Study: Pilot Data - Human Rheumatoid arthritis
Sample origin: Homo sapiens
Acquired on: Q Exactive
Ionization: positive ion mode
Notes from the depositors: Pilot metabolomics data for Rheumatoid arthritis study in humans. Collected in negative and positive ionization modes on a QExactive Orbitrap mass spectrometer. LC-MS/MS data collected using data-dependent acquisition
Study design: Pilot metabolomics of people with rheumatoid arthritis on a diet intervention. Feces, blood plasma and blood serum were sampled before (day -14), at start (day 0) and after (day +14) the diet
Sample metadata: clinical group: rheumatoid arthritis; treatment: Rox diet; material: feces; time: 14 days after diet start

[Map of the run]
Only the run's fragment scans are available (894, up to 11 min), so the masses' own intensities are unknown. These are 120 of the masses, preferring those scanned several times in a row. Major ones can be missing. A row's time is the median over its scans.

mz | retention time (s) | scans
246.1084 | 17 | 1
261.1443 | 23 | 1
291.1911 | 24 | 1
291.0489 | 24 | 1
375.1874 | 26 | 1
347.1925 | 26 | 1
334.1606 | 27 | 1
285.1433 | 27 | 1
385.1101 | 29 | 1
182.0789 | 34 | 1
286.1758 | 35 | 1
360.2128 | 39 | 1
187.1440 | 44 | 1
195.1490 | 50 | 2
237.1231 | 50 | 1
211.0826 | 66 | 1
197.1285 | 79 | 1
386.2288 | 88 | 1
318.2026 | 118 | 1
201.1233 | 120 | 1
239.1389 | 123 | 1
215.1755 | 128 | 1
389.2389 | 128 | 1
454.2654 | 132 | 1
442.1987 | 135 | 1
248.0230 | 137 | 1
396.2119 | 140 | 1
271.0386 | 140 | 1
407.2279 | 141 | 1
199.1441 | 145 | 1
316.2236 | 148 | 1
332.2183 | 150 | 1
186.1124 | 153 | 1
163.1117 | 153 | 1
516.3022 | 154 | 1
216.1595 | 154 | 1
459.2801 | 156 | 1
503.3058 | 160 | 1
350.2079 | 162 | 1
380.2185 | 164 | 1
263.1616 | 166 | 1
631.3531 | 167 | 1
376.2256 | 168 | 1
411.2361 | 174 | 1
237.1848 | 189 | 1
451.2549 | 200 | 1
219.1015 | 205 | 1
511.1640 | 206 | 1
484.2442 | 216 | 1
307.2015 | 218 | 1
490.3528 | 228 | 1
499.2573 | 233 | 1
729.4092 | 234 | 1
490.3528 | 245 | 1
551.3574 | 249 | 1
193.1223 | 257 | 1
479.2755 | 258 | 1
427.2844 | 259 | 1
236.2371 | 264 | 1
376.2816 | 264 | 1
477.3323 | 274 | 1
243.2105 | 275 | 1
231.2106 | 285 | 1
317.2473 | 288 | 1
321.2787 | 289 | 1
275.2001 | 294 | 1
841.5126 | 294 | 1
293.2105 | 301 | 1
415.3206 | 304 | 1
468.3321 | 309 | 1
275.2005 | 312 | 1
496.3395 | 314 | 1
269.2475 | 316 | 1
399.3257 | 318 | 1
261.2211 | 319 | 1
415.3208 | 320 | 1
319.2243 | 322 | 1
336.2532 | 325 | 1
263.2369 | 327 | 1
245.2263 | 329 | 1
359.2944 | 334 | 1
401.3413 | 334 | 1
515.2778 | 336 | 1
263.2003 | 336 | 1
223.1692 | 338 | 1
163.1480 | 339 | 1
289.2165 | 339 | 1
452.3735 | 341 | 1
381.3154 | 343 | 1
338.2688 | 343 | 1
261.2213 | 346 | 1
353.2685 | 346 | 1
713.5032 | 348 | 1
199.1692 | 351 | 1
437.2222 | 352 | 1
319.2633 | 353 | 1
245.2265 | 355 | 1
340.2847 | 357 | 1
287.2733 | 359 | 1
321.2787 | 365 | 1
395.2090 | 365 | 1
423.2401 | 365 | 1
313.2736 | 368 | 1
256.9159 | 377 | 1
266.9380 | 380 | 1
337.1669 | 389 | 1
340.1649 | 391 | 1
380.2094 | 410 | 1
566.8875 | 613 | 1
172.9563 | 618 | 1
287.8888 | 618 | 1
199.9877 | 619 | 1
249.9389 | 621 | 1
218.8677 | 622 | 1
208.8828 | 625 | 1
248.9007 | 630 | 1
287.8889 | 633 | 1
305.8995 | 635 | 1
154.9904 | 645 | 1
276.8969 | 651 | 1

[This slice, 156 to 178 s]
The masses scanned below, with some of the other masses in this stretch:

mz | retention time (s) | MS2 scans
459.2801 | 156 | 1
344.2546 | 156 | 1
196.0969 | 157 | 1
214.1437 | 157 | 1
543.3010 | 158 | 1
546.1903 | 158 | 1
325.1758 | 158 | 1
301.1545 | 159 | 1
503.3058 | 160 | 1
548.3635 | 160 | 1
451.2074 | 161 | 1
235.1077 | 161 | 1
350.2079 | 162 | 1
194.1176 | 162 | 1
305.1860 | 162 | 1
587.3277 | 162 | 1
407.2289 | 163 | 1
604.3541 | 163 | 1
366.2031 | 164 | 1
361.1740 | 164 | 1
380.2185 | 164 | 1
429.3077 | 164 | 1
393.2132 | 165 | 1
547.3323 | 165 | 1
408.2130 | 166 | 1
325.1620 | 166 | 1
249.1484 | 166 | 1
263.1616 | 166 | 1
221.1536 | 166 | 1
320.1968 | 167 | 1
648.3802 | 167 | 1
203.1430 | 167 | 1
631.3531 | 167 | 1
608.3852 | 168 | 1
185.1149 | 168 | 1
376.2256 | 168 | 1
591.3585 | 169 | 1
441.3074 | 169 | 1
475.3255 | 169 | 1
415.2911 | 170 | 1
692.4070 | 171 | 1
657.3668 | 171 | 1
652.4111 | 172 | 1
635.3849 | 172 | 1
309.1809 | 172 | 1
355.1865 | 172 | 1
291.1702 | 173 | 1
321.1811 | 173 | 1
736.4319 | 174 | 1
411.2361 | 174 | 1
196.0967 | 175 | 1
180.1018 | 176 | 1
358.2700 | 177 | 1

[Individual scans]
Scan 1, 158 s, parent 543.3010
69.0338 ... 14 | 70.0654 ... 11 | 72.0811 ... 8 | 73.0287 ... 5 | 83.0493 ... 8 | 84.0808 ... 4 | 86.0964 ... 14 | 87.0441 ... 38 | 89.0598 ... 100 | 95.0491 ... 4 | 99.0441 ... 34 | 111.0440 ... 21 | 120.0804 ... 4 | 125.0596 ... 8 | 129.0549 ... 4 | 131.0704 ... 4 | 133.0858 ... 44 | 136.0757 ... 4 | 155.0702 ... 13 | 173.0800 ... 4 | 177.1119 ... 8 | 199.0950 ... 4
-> Fragments with one fitting formula: 155.0702 C8H11O3+, 133.0858 C6H13O3+, 125.0596 C7H9O2+, 111.0440 C6H7O2+, 99.0441 C5H7O2+, 89.0598 C4H9O2+, 87.0441 C4H7O2+, 86.0964 C5H12N+, 83.0493 C5H7O+, 72.0811 C4H10N+, 70.0654 C4H8N+, 69.0338 C4H5O+. Commonly read as 133.0858 (polyethylene glycol unit), 89.0598 (polyethylene glycol unit), though other structures fit.

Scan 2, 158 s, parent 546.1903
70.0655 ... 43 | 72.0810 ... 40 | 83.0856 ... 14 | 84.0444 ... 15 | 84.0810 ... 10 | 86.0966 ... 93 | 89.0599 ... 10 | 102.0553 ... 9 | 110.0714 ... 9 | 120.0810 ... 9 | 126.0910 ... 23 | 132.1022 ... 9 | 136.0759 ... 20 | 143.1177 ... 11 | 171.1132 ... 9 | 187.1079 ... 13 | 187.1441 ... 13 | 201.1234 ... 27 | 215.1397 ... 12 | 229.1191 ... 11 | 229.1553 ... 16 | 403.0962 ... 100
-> Fragments with one fitting formula: 171.1132 C8H15N2O2+, 143.1177 C7H15N2O+, 136.0759 C8H10NO+, 132.1022 C6H14NO2+, 126.0910 C7H12NO+, 120.0810 C8H10N+, 110.0714 C5H8N3+, 102.0553 C4H8NO2+, 89.0599 C4H9O2+, 86.0966 C5H12N+, 84.0810 C5H10N+, 84.0444 C4H6NO+, 83.0856 C6H11+, 72.0810 C4H10N+, 70.0655 C4H8N+. Commonly read as 136.0759 (tyrosine immonium), 86.0966 (leucine or isoleucine immonium), 70.0655 (proline immonium), though other structures fit. Tentative formulas, best first: C26H32N3O8S+, score 0.31.

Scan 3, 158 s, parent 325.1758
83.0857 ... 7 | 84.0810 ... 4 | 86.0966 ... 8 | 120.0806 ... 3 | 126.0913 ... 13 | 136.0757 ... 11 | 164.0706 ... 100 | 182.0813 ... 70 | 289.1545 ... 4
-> Ion formula probably C16H25N2O5+. This ion alone may not settle the call.
Peak assignments: 83.0857: C6H11+ | 84.0810: C5H10N+ | 86.0966: C5H12N+ | 126.0913: C7H12NO+ | 136.0757: C8H10NO+ | 164.0706: C9H10NO2+ | 182.0813: C9H12NO3+

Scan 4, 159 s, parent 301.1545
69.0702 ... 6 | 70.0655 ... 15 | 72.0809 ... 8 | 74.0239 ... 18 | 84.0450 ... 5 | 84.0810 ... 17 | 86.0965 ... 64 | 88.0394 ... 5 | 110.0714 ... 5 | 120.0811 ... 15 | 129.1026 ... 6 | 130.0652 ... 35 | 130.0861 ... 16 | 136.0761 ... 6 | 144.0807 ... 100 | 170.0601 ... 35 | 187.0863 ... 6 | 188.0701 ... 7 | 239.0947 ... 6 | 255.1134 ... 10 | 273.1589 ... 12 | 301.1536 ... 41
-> Ion formula C17H21N2O3+; adduct and structure open.
Peak assignments: 69.0702: C5H9+ | 70.0655: C4H8N+ | 72.0809: C4H10N+ | 74.0239: C2H4NO2+ | 84.0450: C4H6NO+ | 84.0810: C5H10N+ | 86.0965: C5H12N+ | 88.0394: C3H6NO2+ | 120.0811: C8H10N+ | 129.1026: C6H13N2O+ | 130.0652: C9H8N+ | 130.0861: C6H12NO2+ | 136.0761: C8H10NO+ | 144.0807: C10H10N+ | 170.0601: C11H8NO+ | 187.0863: C11H11N2O+ | 188.0701: C11H10NO2+ | 255.1134: C15H15N2O2+ (C2H6O lost) | 273.1589: C16H21N2O2+ (CO lost) | 301.1536: C17H21N2O3+ precursor

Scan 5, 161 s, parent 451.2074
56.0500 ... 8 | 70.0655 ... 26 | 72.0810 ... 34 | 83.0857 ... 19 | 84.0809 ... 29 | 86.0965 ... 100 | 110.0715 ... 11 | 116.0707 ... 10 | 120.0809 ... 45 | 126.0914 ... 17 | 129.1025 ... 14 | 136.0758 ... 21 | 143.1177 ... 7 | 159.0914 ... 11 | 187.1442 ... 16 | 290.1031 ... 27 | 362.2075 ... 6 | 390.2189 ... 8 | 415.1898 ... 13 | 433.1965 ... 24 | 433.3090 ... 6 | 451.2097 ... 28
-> Ion formula probably C22H31N2O8+. Class: Carboxylic acids and derivatives.
Peak assignments: 56.0500: C3H6N+ | 70.0655: C4H8N+ | 72.0810: C4H10N+ | 83.0857: C6H11+ | 84.0809: C5H10N+ | 86.0965: C5H12N+ | 116.0707: C5H10NO2+ | 120.0809: C8H10N+ | 126.0914: C7H12NO+ | 129.1025: C6H13N2O+ | 136.0758: C8H10NO+ | 143.1177: C7H15N2O+ | 159.0914: C10H11N2+ | 187.1442: C9H19N2O2+ | 290.1031: C15H16NO5+ | 433.1965: C22H29N2O7+ (H2O lost) | 451.2097: C22H31N2O8+ precursor

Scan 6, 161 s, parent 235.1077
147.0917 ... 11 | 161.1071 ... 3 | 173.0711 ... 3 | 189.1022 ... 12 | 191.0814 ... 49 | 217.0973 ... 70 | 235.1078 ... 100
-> Ion formula C12H15N2O3+; adduct and structure open.
Peak assignments: 147.0917: C9H11N2+ (C3H4O3 lost) | 173.0711: C10H9N2O+ (C2H6O2 lost) | 189.1022: C11H13N2O+ (CH2O2 lost) | 191.0814: C10H11N2O2+ (C2H4O lost) | 217.0973: C12H13N2O2+ (H2O lost) | 235.1078: C12H15N2O3+ precursor

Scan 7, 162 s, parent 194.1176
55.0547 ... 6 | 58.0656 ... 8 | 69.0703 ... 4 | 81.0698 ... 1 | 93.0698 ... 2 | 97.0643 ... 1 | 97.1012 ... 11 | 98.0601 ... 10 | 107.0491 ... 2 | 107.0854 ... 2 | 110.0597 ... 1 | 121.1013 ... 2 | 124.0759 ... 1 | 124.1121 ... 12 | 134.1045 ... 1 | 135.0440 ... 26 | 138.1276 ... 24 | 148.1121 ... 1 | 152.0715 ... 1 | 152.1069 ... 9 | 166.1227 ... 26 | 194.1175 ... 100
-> Ion formula C11H16NO2+; adduct and structure open.
Peak assignments: 55.0547: C4H7+ | 58.0656: C3H8N+ | 69.0703: C5H9+ | 81.0698: C6H9+ | 93.0698: C7H9+ | 97.1012: C7H13+ (C4H3NO2 lost) | 98.0601: C5H8NO+ (C6H8O lost) | 107.0491: C7H7O+ (C4H9NO lost) | 107.0854: C8H11+ (C3H5NO2 lost) | 110.0597: C6H8NO+ (C5H8O lost) | 121.1013: C9H13+ (C2H3NO2 lost) | 124.0759: C7H10NO+ (C4H6O lost) | 124.1121: C8H14N+ (C3H2O2 lost) | 135.0440: C8H7O2+ (C3H9N lost) | 138.1276: C9H16N+ (C2O2 lost) | 148.1121: C10H14N+ (CH2O2 lost) | 152.1069: C9H14NO+ (C2H2O lost) | 166.1227: C10H16NO+ (CO lost) | 194.1175: C11H16NO2+ precursor

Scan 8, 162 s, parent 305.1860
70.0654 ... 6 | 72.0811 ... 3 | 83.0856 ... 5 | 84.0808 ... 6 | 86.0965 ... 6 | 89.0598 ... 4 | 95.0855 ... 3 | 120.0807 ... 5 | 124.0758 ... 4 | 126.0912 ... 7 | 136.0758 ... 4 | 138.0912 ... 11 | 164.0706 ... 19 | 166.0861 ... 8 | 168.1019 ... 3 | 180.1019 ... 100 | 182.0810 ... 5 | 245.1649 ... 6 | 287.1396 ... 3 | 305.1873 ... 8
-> Ion formula probably C17H25N2O3+. This ion alone may not settle the call.
Peak assignments: 70.0654: C4H8N+ | 83.0856: C6H11+ | 84.0808: C5H10N+ | 86.0965: C5H12N+ | 120.0807: C8H10N+ | 126.0912: C7H12NO+ | 136.0758: C8H10NO+ | 138.0912: C8H12NO+ | 164.0706: C9H10NO2+ | 166.0861: C9H12NO2+ | 180.1019: C10H14NO2+ | 182.0810: C9H12NO3+ | 245.1649: C15H21N2O+ (C2H4O2 lost) | 305.1873: C17H25N2O3+ precursor

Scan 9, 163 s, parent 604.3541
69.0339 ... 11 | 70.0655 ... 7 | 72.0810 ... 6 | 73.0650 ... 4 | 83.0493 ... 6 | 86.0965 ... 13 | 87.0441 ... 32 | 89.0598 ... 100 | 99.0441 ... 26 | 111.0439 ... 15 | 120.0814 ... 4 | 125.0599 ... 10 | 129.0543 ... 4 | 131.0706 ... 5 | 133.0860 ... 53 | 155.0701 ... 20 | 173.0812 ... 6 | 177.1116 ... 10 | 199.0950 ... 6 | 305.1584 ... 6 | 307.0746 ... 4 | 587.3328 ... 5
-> C26H54NO14+; most likely C26H50O14 as [M+NH4]+. No structure assigned.
Peak assignments: 69.0339: C4H5O+ | 83.0493: C5H7O+ | 87.0441: C4H7O2+ | 89.0598: C4H9O2+ | 99.0441: C5H7O2+ | 111.0439: C6H7O2+ | 125.0599: C7H9O2+ | 129.0543: C6H9O3+ | 131.0706: C6H11O3+ | 133.0860: C6H13O3+ | 155.0701: C8H11O3+ | 173.0812: C8H13O4+ | 177.1116: C8H17O4+

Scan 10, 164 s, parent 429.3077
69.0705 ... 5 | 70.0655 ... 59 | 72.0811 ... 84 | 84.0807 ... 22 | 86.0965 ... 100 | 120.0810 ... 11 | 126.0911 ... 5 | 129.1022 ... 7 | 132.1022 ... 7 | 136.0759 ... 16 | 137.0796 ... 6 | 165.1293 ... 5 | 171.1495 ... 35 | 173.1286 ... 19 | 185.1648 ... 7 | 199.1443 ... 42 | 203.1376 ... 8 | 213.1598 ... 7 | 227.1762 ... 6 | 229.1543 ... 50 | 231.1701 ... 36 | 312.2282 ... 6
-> C21H41N4O5+; most likely C21H40N4O5 as [M+H]+. No structure assigned.
Peak assignments: 69.0705: C5H9+ | 70.0655: C4H8N+ | 72.0811: C4H10N+ | 84.0807: C5H10N+ | 86.0965: C5H12N+ | 120.0810: C8H10N+ | 126.0911: C7H12NO+ | 129.1022: C6H13N2O+ | 132.1022: C6H14NO2+ | 136.0759: C8H10NO+ | 171.1495: C9H19N2O+ | 173.1286: C8H17N2O2+ | 185.1648: C10H21N2O+ | 199.1443: C10H19N2O2+ | 213.1598: C11H21N2O2+ | 227.1762: C12H23N2O2+ | 229.1543: C11H21N2O3+ | 231.1701: C11H23N2O3+ | 312.2282: C16H30N3O3+

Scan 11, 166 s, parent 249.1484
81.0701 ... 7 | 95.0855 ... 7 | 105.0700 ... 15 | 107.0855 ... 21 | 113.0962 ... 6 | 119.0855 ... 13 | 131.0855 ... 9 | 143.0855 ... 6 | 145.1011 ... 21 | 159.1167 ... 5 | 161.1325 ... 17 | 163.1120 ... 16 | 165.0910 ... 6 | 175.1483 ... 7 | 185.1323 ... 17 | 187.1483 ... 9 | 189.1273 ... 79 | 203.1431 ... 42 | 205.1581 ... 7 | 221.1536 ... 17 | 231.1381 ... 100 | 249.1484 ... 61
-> Ion formula C15H21O3+; adduct and structure open. Class: Prenol lipids.
Peak assignments: 81.0701: C6H9+ | 95.0855: C7H11+ | 105.0700: C8H9+ | 107.0855: C8H11+ | 113.0962: C7H13O+ | 119.0855: C9H11+ | 131.0855: C10H11+ | 143.0855: C11H11+ | 145.1011: C11H13+ | 159.1167: C12H15+ (C3H6O3 lost) | 161.1325: C12H17+ (C3H4O3 lost) | 163.1120: C11H15O+ (C4H6O2 lost) | 165.0910: C10H13O2+ (C5H8O lost) | 175.1483: C13H19+ (C2H2O3 lost) | 185.1323: C14H17+ (CH2O2 + H2O lost) | 187.1483: C14H19+ (CH2O3 lost) | 189.1273: C13H17O+ (C2H4O2 lost) | 203.1431: C14H19O+ (CH2O2 lost) | 205.1581: C14H21O+ (CO2 lost) | 221.1536: C14H21O2+ (CO lost) | 231.1381: C15H19O2+ (H2O lost) | 249.1484: C15H21O3+ precursor

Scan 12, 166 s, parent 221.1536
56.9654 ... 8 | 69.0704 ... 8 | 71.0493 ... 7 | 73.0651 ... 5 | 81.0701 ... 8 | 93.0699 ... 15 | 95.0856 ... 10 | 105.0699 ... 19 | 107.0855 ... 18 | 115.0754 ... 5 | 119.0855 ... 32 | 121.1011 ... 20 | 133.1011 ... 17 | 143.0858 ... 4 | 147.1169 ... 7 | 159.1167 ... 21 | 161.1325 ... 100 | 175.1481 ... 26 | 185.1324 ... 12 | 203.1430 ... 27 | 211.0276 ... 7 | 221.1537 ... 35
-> Ion formula C14H21O2+; adduct and structure open.
Peak assignments: 69.0704: C5H9+ | 71.0493: C4H7O+ | 73.0651: C4H9O+ | 81.0701: C6H9+ | 93.0699: C7H9+ | 95.0856: C7H11+ | 105.0699: C8H9+ | 107.0855: C8H11+ | 115.0754: C6H11O2+ | 119.0855: C9H11+ | 121.1011: C9H13+ | 133.1011: C10H13+ (C4H8O2 lost) | 143.0858: C11H11+ | 147.1169: C11H15+ (C3H6O2 lost) | 159.1167: C12H15+ (C2H6O2 lost) | 161.1325: C12H17+ (C2H4O2 lost) | 175.1481: C13H19+ (CH2O2 lost) | 185.1324: C14H17+ (2 H2O lost) | 203.1430: C14H19O+ (H2O lost) | 221.1537: C14H21O2+ precursor

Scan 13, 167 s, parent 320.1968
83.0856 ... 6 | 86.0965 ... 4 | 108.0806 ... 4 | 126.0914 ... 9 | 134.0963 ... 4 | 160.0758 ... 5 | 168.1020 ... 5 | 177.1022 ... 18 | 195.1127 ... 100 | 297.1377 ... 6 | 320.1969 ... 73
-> C17H26N3O3+ fits the precursor's mass; [M+H]+ of C17H25N3O3. Structure not assigned.
Peak assignments: 83.0856: C6H11+ | 86.0965: C5H12N+ | 126.0914: C7H12NO+ | 134.0963: C9H12N+ | 160.0758: C10H10NO+ | 168.1020: C9H14NO2+ | 177.1022: C10H13N2O+ | 195.1127: C10H15N2O2+ | 320.1969: C17H26N3O3+ precursor

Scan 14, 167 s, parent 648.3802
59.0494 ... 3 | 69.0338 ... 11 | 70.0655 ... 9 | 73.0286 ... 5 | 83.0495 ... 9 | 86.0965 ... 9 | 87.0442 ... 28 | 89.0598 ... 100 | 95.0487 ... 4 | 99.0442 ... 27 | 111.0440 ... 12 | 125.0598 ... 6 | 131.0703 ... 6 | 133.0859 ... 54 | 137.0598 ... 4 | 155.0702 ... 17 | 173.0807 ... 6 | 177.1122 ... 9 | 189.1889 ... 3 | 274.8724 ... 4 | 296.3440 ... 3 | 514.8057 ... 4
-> C28H58NO15+; most likely C28H54O15 as [M+NH4]+. No structure assigned.
Peak assignments: 69.0338: C4H5O+ | 73.0286: C3H5O2+ | 83.0495: C5H7O+ | 87.0442: C4H7O2+ | 89.0598: C4H9O2+ | 95.0487: C6H7O+ | 99.0442: C5H7O2+ | 111.0440: C6H7O2+ | 125.0598: C7H9O2+ | 131.0703: C6H11O3+ | 133.0859: C6H13O3+ | 137.0598: C8H9O2+ | 155.0702: C8H11O3+ | 173.0807: C8H13O4+ | 177.1122: C8H17O4+
Chance of each structure for C28H54O15 [M+NH4]+: OCCOCCOCCOCCOCCOCCOC1COC2C(OCCOCCOCCOCCOCCO)COC12 (in silico), p=14% | something else, p=86%

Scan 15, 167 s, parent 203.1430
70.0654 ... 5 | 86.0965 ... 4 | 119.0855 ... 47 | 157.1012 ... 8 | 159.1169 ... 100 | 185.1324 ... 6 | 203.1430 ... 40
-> Ion formula C14H19O+; adduct and structure open.
Peak assignments: 119.0855: C9H11+ (C5H8O lost) | 157.1012: C12H13+ (C2H6O lost) | 159.1169: C12H15+ (C2H4O lost) | 185.1324: C14H17+ (H2O lost) | 203.1430: C14H19O+ precursor

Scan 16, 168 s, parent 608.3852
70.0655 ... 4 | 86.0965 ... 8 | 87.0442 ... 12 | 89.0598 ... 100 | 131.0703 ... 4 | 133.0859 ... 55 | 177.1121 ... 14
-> Ion formula C26H58NO14+; adduct and structure open. Class: Organooxygen compounds.
Peak assignments: 87.0442: C4H7O2+ | 89.0598: C4H9O2+ | 131.0703: C6H11O3+ | 133.0859: C6H13O3+ | 177.1121: C8H17O4+

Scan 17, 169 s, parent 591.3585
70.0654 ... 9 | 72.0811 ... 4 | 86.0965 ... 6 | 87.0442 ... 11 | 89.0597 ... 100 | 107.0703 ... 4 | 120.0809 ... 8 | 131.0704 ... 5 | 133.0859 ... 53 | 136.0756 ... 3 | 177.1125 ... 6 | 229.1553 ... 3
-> [M+H]+ of C26H54O14: HO-PEG13-OH, OCCOCCOCCOCCOCCOCCOCCOCCOCCOCCOCCOCCOCCO. Class: Organooxygen compounds.
Peak assignments: 87.0442: C4H7O2+ | 89.0597: C4H9O2+ | 107.0703: C4H11O3+ | 131.0704: C6H11O3+ | 133.0859: C6H13O3+ | 177.1125: C8H17O4+
Chance of each structure for C26H54O14 [M+H]+: HO-PEG13-OH, OCCOCCOCCOCCOCCOCCOCCOCCOCCOCCOCCOCCOCCO, p=95% | something else, p=5%

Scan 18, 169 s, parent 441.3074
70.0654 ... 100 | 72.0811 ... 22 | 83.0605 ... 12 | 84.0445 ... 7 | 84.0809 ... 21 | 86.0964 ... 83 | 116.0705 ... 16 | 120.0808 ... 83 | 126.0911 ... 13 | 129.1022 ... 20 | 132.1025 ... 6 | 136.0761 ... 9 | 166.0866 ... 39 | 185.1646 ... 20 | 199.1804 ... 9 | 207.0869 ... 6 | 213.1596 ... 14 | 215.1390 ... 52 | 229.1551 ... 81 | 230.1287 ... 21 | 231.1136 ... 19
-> C22H41N4O5+; most likely C22H40N4O5 as [M+H]+. No structure assigned.
Peak assignments: 70.0654: C4H8N+ | 72.0811: C4H10N+ | 83.0605: C4H7N2+ | 84.0445: C4H6NO+ | 84.0809: C5H10N+ | 86.0964: C5H12N+ | 116.0705: C5H10NO2+ | 120.0808: C8H10N+ | 126.0911: C7H12NO+ | 129.1022: C6H13N2O+ | 132.1025: C6H14NO2+ | 136.0761: C8H10NO+ | 166.0866: C9H12NO2+ | 185.1646: C10H21N2O+ | 199.1804: C11H23N2O+ | 207.0869: C9H11N4O2+ | 213.1596: C11H21N2O2+ | 215.1390: C10H19N2O3+ | 229.1551: C11H21N2O3+ | 230.1287: C13H16N3O+ | 231.1136: C13H15N2O2+

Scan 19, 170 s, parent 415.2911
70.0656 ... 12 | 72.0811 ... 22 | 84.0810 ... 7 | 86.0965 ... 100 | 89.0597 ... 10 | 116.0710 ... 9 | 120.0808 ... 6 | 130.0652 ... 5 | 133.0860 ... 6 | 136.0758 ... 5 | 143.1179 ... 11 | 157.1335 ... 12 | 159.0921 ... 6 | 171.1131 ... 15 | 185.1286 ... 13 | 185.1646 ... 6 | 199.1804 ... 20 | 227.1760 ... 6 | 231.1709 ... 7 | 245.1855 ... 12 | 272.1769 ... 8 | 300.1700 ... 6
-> C20H39N4O5+; most likely C20H38N4O5 as [M+H]+. No structure assigned.
Peak assignments: 70.0656: C4H8N+ | 72.0811: C4H10N+ | 84.0810: C5H10N+ | 86.0965: C5H12N+ | 116.0710: C5H10NO2+ | 120.0808: C8H10N+ | 130.0652: C9H8N+ | 136.0758: C8H10NO+ | 143.1179: C7H15N2O+ | 157.1335: C8H17N2O+ | 159.0921: C10H11N2+ | 171.1131: C8H15N2O2+ | 185.1286: C9H17N2O2+ | 185.1646: C10H21N2O+ | 199.1804: C11H23N2O+ | 227.1760: C12H23N2O2+ | 231.1709: C11H23N2O3+ | 245.1855: C12H25N2O3+

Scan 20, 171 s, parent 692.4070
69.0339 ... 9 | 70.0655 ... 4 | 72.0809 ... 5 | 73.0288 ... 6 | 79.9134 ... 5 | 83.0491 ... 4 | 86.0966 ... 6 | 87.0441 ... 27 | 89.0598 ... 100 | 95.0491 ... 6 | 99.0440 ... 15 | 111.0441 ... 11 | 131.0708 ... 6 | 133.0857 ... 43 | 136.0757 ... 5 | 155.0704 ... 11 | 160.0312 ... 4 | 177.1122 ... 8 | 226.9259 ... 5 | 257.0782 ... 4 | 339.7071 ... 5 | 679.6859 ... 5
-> C30H62NO16+; most likely C30H58O16 as [M+NH4]+. No structure assigned.
Peak assignments: 69.0339: C4H5O+ | 73.0288: C3H5O2+ | 83.0491: C5H7O+ | 87.0441: C4H7O2+ | 89.0598: C4H9O2+ | 95.0491: C6H7O+ | 99.0440: C5H7O2+ | 111.0441: C6H7O2+ | 131.0708: C6H11O3+ | 133.0857: C6H13O3+ | 155.0704: C8H11O3+ | 177.1122: C8H17O4+

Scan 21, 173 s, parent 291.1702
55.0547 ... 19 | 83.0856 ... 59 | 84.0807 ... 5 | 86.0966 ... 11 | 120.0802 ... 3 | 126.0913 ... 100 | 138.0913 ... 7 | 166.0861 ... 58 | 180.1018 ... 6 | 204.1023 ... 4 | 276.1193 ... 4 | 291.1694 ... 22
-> Ion formula probably C16H23N2O3+.
Peak assignments: 55.0547: C4H7+ | 83.0856: C6H11+ | 84.0807: C5H10N+ | 86.0966: C5H12N+ | 126.0913: C7H12NO+ | 138.0913: C8H12NO+ | 166.0861: C9H12NO2+ | 180.1018: C10H14NO2+ | 291.1694: C16H23N2O3+ precursor

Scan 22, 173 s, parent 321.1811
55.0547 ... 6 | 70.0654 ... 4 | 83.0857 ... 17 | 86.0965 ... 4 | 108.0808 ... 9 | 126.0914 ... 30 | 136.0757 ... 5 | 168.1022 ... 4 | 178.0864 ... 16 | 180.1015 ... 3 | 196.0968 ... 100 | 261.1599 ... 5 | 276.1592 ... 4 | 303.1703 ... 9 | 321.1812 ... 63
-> Ion formula probably C17H25N2O4+.
Peak assignments: 55.0547: C4H7+ | 83.0857: C6H11+ | 86.0965: C5H12N+ | 108.0808: C7H10N+ | 126.0914: C7H12NO+ | 136.0757: C8H10NO+ | 178.0864: C10H12NO2+ | 196.0968: C10H14NO3+ | 261.1599: C15H21N2O2+ (C2H4O2 lost) | 276.1592: C16H22NO3+ (CH3NO lost) | 303.1703: C17H23N2O3+ (H2O lost) | 321.1812: C17H25N2O4+ precursor

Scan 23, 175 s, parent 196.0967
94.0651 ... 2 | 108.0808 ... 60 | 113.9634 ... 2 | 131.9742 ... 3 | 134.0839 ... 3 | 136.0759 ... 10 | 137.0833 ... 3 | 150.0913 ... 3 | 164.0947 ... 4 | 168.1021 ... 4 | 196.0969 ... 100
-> Ion formula C10H14NO3+; adduct and structure open.
Peak assignments: 108.0808: C7H10N+ (C3H4O3 lost) | 136.0759: C8H10NO+ (C2H4O2 lost) | 150.0913: C9H12NO+ (CH2O2 lost) | 168.1021: C9H14NO2+ (CO lost) | 196.0969: C10H14NO3+ precursor

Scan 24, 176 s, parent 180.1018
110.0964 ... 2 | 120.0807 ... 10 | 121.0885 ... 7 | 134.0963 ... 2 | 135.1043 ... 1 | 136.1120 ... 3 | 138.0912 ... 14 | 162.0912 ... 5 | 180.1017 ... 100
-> Ion formula C10H14NO2+; adduct and structure open.
Peak assignments: 110.0964: C7H12N+ (C3H2O2 lost) | 120.0807: C8H10N+ (C2H4O2 lost) | 121.0885: C8H11N+• | 134.0963: C9H12N+ (CH2O2 lost) | 136.1120: C9H14N+ (CO2 lost) | 138.0912: C8H12NO+ (C2H2O lost) | 162.0912: C10H12NO+ (H2O lost) | 180.1017: C10H14NO2+ precursor

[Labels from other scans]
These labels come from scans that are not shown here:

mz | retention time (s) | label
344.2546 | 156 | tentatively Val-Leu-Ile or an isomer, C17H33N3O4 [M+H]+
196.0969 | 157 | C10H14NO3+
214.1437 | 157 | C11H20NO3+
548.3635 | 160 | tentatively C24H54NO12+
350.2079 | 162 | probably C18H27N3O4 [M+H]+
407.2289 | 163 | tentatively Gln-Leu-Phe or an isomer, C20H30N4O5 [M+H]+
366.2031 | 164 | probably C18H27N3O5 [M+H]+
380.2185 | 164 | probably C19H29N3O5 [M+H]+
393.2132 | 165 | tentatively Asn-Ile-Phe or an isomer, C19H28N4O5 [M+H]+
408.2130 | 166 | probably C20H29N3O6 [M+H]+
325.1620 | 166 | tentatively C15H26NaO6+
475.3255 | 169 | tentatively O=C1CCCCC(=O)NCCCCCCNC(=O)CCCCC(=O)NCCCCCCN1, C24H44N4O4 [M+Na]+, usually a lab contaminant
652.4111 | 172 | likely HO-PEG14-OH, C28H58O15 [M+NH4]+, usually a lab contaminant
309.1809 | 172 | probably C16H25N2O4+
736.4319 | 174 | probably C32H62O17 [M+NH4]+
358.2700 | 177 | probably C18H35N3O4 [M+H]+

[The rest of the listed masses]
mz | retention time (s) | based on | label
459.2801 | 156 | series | likely an ethoxylated polymer, in a series with steps of C2H4O
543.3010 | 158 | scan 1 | unknown
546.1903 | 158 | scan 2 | unknown
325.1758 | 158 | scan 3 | tentatively C16H25N2O5+
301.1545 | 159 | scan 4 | C17H21N2O3+
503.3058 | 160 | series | likely an ethoxylated polymer, in a series with steps of C2H4O
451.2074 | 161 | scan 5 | tentatively C22H31N2O8+
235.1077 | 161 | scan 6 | C12H15N2O3+
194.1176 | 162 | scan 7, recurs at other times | C11H16NO2+ (perhaps background, or a peak's tail)
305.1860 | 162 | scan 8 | tentatively C17H25N2O3+
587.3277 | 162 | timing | probably [M+H]+ of the molecule that gives 604.3541 (C26H50O14)
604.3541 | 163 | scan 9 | probably C26H50O14 [M+NH4]+
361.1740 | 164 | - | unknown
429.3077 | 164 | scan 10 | probably C21H40N4O5 [M+H]+
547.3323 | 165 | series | likely an ethoxylated polymer, in a series with steps of C2H4O
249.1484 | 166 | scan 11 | C15H21O3+
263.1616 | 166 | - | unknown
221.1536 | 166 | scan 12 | C14H21O2+
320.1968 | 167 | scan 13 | probably C17H25N3O3 [M+H]+
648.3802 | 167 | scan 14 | probably C28H54O15 [M+NH4]+
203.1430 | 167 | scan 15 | C14H19O+
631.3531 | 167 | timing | probably [M+H]+ of the molecule that gives 648.3802 (C28H54O15)
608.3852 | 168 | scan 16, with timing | probably [M+NH4]+ of the molecule that gives 591.3585 (HO-PEG13-OH), usually a lab contaminant
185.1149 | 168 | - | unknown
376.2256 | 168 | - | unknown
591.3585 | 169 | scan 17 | HO-PEG13-OH, C26H54O14 [M+H]+, usually a lab contaminant
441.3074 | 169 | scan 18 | probably C22H40N4O5 [M+H]+
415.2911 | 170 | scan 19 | probably C20H38N4O5 [M+H]+
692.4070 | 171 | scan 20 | probably C30H58O16 [M+NH4]+
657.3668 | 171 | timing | probably [M+Na]+ of the molecule that gives 652.4111 (likely HO-PEG14-OH), usually a lab contaminant
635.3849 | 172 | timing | probably [M+H]+ of the molecule that gives 652.4111 (likely HO-PEG14-OH), usually a lab contaminant
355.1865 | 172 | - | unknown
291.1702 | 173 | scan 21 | tentatively C16H23N2O3+
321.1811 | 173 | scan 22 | tentatively C17H25N2O4+
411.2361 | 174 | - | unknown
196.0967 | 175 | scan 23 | C10H14NO3+
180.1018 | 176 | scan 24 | C10H14NO2+

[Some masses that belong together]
- At 163 s, 2 masses probably come from one molecule, C26H50O14: 604.3541 [M+NH4]+ and 587.3277 [M+H]+.
- At 167 s, 2 masses probably come from one molecule, C28H54O15: 648.3802 [M+NH4]+ and 631.3531 [M+H]+.
- At 169 s, 2 masses probably come from one molecule, HO-PEG13-OH (C26H54O14), usually a lab contaminant: 591.3585 [M+H]+ and 608.3852 [M+NH4]+.
- At 172 s, 3 masses probably come from one molecule, likely HO-PEG14-OH (C28H58O15), usually a lab contaminant: 652.4111 [M+NH4]+, 635.3849 [M+H]+ and 657.3668 [M+Na]+.